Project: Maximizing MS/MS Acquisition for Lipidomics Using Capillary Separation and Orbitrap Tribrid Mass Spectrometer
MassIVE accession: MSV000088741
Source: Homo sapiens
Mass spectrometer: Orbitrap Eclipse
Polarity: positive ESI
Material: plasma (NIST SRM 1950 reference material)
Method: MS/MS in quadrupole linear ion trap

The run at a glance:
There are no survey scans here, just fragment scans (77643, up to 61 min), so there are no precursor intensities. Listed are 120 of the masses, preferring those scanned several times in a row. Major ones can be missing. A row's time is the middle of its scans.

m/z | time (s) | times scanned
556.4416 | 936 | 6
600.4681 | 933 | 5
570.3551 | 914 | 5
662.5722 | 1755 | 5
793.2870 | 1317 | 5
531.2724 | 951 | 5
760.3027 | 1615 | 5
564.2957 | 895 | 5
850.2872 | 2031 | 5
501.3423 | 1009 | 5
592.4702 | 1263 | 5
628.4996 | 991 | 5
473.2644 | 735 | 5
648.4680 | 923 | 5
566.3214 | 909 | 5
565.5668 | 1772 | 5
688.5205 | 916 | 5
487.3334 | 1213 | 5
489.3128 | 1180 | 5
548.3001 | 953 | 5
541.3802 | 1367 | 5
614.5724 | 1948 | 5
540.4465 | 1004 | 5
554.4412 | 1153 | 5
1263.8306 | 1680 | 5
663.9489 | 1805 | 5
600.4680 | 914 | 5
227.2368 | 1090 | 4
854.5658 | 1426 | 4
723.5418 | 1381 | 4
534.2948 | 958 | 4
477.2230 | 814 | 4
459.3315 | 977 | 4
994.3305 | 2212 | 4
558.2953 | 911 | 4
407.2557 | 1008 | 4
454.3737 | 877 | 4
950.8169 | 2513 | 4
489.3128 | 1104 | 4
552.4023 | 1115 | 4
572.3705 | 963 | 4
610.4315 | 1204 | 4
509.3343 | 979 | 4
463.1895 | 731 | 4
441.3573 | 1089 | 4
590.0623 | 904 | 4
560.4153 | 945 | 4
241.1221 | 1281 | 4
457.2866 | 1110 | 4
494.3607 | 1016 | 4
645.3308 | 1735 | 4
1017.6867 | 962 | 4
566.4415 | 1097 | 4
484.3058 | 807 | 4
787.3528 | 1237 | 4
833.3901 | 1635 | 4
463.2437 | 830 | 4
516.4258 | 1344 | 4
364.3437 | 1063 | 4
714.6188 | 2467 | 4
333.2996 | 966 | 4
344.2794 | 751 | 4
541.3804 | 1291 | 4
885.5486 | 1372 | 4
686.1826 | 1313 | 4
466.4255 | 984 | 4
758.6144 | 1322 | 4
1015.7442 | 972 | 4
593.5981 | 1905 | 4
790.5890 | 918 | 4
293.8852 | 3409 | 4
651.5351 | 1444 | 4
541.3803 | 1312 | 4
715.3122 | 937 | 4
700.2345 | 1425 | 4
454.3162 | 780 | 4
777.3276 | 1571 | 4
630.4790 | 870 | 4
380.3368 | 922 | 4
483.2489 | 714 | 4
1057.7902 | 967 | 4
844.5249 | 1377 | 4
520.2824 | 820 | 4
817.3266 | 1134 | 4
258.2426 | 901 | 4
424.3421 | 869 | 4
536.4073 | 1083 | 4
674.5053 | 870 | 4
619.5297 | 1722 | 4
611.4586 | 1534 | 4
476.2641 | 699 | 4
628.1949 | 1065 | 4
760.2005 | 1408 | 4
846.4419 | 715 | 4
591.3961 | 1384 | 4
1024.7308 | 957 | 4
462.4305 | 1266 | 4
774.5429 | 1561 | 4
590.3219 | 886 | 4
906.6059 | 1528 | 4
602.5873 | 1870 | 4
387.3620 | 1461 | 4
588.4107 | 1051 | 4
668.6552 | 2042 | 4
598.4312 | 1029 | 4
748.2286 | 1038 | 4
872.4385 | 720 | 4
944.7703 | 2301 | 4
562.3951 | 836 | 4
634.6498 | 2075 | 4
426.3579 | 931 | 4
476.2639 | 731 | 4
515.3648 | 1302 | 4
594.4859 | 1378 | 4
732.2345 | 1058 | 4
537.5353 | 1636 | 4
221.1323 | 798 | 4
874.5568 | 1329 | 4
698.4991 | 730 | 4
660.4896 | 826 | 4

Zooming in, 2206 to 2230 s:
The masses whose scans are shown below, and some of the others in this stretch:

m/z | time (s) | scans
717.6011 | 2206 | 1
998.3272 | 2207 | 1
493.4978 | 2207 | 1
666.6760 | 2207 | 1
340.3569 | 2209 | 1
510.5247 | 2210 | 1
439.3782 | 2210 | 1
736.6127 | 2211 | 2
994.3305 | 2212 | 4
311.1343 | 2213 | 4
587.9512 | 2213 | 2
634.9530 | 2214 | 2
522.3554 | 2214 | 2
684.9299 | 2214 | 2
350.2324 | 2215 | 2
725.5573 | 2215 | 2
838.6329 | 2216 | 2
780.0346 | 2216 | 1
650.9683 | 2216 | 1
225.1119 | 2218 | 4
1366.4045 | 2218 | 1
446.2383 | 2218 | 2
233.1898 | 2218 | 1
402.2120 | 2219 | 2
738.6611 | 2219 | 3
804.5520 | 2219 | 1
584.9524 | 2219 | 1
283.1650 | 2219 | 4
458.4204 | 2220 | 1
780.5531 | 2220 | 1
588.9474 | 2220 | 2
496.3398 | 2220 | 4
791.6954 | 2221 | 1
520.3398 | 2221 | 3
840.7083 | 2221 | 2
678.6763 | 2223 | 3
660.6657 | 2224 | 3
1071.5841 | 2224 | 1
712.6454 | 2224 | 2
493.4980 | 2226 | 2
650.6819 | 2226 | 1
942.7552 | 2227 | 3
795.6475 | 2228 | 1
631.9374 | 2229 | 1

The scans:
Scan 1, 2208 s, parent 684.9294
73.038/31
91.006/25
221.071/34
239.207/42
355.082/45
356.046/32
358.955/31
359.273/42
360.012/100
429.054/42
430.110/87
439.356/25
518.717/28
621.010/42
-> Not annotated.

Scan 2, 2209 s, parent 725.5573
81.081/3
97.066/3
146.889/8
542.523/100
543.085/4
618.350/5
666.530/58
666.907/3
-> Ion formula probably C39H79N2NaO6P+. This ion alone may not settle the call.

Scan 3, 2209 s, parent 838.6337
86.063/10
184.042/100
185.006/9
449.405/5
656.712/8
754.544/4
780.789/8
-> Ion formula probably C48H89NO8P+. This scan alone may not settle the call.

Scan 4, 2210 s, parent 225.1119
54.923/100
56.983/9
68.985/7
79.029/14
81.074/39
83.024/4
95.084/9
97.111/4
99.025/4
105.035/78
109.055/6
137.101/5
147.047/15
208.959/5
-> Ion formula C12H17O4+; adduct and structure open. This scan alone may not settle the call.

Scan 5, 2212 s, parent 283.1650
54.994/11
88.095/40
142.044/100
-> Ion formula probably C14H23N2O4+. This scan alone may not settle the call. Some main peaks are unassigned, so the spectrum may be mixed.

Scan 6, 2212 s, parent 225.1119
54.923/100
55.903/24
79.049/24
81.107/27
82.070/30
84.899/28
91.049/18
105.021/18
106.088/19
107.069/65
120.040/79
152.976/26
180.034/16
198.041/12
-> Ion formula C12H17O4+; adduct and structure open. This scan alone may not settle the call. Some main peaks are unassigned, so the spectrum may be mixed.

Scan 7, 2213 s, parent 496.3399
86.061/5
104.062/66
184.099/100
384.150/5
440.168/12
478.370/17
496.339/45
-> Ion formula probably C24H51NO7P+. This scan alone may not settle the call. Some main peaks are unassigned, so the spectrum may be mixed.

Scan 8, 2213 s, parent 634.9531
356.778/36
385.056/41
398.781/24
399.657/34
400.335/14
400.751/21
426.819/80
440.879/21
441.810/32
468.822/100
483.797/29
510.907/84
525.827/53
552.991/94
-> Likely inorganic or metal-containing ion. Confidence 0.65.

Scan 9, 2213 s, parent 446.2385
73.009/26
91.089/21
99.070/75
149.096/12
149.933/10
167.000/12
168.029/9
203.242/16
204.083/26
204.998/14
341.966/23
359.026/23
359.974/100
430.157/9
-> Ion formula probably C21H36NO9+. Some main peaks are unassigned, so the spectrum may be mixed.

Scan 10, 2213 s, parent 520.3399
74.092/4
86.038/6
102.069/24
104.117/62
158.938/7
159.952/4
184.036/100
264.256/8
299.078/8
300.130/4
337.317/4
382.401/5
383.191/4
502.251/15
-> Ion formula C26H51NO7P+; adduct and structure open. This scan alone may not settle the call.

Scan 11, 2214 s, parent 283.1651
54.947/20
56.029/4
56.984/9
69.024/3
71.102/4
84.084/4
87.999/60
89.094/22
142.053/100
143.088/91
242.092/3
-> Ion formula probably C14H23N2O4+. This scan alone may not settle the call. Some main peaks are unassigned, so the spectrum may be mixed.

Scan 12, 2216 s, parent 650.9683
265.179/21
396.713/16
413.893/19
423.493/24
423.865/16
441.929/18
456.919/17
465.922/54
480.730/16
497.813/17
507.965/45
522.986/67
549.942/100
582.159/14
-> Likely inorganic or metal-containing ion. Confidence 0.65.

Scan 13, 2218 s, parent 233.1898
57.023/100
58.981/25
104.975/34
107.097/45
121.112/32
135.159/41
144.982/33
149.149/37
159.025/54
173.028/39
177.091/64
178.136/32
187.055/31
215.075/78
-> No annotation.

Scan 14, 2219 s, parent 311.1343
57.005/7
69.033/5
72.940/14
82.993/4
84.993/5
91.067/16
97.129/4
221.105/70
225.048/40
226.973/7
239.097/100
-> Likely siloxane background ion. This scan alone may not settle the call. Confidence 0.93.

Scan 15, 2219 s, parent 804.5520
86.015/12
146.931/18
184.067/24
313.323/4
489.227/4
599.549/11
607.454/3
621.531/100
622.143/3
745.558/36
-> Likely formula C44H80NO8P ([M+Na]+, ion C44H80NNaO8P+). Confidence 0.82. Likely class: Glycerophospholipids. This scan alone may not settle the call.

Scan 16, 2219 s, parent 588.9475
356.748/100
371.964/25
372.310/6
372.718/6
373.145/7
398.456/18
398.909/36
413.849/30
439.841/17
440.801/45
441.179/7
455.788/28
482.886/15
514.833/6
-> Likely inorganic or metal-containing ion. Confidence 0.65.

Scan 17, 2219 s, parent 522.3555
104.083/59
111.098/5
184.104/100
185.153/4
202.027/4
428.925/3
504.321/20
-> Ion formula probably C26H53NO7P+.

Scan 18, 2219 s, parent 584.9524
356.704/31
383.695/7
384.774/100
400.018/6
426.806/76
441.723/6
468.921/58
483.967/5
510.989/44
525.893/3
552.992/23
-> Likely inorganic or metal-containing ion. Confidence 0.65.

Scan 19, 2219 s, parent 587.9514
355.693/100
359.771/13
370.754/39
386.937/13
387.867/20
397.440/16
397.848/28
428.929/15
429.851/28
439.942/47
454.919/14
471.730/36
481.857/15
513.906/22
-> Likely inorganic or metal-containing ion. Confidence 0.65.

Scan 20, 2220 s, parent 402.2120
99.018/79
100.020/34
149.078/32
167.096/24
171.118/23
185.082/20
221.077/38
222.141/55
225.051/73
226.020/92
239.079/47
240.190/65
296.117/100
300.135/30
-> Likely siloxane background ion. This scan alone may not settle the call. Confidence 0.93.

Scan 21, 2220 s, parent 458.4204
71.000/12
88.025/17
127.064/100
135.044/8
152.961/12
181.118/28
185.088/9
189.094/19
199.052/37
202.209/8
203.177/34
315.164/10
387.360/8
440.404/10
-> Ion formula probably C27H56NO4+. This scan alone may not settle the call.

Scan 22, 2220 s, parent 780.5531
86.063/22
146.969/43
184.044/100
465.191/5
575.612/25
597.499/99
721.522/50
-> Ion formula probably C44H79NO8P+.

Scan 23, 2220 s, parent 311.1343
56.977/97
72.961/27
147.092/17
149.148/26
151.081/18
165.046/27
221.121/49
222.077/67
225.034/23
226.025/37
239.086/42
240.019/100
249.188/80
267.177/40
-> Likely siloxane background ion. This scan alone may not settle the call. Confidence 0.93.

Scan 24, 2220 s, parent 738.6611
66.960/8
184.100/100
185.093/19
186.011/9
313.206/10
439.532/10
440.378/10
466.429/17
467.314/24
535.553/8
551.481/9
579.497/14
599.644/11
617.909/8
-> Ion formula probably C45H88NO6+. Some main peaks are unassigned, so the spectrum may be mixed.

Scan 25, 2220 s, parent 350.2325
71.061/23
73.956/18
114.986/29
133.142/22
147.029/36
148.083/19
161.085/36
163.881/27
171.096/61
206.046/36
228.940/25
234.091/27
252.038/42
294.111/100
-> Ion formula probably C20H32NO4+. This scan alone may not settle the call. Some main peaks are unassigned, so the spectrum may be mixed.

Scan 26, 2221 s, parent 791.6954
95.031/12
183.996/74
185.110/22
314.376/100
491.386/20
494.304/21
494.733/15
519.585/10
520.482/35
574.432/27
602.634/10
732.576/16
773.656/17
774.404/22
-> Ion formula probably C49H92NO6+. What was isolated is the M+1 isotope of that ion.

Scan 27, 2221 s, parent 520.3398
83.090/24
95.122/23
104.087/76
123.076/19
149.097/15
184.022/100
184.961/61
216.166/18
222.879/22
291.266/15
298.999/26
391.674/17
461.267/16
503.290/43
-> Ion formula C26H51NO7P+; adduct and structure open. This scan alone may not settle the call. Some main peaks are unassigned, so the spectrum may be mixed.

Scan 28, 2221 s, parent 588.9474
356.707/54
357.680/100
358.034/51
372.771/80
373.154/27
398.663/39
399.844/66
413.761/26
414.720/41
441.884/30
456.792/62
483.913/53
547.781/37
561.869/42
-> Likely inorganic or metal-containing ion. Confidence 0.65.

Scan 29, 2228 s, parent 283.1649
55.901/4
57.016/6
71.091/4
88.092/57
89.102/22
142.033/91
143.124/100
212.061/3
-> Ion formula probably C14H23N2O4+. This scan alone may not settle the call. Some main peaks are unassigned, so the spectrum may be mixed.

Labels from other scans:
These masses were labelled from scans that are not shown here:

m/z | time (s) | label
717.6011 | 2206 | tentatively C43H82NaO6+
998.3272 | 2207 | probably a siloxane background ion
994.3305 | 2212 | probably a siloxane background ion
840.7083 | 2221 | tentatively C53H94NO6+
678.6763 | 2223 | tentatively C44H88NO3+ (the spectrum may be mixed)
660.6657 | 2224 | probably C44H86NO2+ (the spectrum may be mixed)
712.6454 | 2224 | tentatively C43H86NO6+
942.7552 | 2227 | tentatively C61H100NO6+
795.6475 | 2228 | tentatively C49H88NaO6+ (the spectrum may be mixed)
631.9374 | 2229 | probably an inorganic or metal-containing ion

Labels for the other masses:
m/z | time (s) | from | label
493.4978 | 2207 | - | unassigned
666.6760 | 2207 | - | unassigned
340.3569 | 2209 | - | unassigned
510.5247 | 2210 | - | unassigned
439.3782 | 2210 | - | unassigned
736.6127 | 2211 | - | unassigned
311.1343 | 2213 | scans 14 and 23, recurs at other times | probably a siloxane background ion (perhaps background, or a peak's tail)
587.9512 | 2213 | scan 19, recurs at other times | probably an inorganic or metal-containing ion (perhaps background, or a peak's tail)
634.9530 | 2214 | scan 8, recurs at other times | probably an inorganic or metal-containing ion (perhaps background, or a peak's tail)
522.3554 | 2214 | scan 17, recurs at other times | tentatively C26H53NO7P+ (perhaps background, or a peak's tail)
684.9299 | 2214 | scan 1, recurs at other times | unassigned (perhaps background, or a peak's tail)
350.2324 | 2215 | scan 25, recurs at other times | tentatively C20H32NO4+ (the spectrum may be mixed) (perhaps background, or a peak's tail)
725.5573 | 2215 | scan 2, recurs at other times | tentatively C39H79N2NaO6P+ (perhaps background, or a peak's tail)
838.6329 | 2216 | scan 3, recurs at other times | tentatively C48H89NO8P+ (perhaps background, or a peak's tail)
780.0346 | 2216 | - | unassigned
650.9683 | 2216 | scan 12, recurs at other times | probably an inorganic or metal-containing ion (perhaps background, or a peak's tail)
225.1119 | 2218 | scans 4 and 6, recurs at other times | probably C12H17O4+ (perhaps background, or a peak's tail)
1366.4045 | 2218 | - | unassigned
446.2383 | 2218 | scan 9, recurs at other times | tentatively C21H36NO9+ (the spectrum may be mixed) (perhaps background, or a peak's tail)
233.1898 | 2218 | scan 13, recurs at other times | unassigned (perhaps background, or a peak's tail)
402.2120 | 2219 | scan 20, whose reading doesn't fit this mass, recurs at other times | unassigned (perhaps background, or a peak's tail)
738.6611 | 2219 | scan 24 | tentatively C45H88NO6+ (the spectrum may be mixed)
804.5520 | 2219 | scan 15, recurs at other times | probably C44H80NO8P [M+Na]+ (perhaps background, or a peak's tail)
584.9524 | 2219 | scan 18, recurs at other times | probably an inorganic or metal-containing ion (perhaps background, or a peak's tail)
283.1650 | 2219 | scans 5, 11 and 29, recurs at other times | tentatively C14H23N2O4+ (the spectrum may be mixed) (perhaps background, or a peak's tail)
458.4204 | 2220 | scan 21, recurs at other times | tentatively C27H56NO4+ (perhaps background, or a peak's tail)
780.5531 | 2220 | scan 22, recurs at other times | tentatively C44H79NO8P+ (perhaps background, or a peak's tail)
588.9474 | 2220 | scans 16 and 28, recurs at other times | probably an inorganic or metal-containing ion (perhaps background, or a peak's tail)
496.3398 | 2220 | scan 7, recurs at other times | tentatively C24H51NO7P+ (the spectrum may be mixed) (perhaps background, or a peak's tail)
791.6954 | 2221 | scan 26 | perhaps an isotope peak of C49H92NO6+
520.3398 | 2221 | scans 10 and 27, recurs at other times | probably C26H51NO7P+ (perhaps background, or a peak's tail)
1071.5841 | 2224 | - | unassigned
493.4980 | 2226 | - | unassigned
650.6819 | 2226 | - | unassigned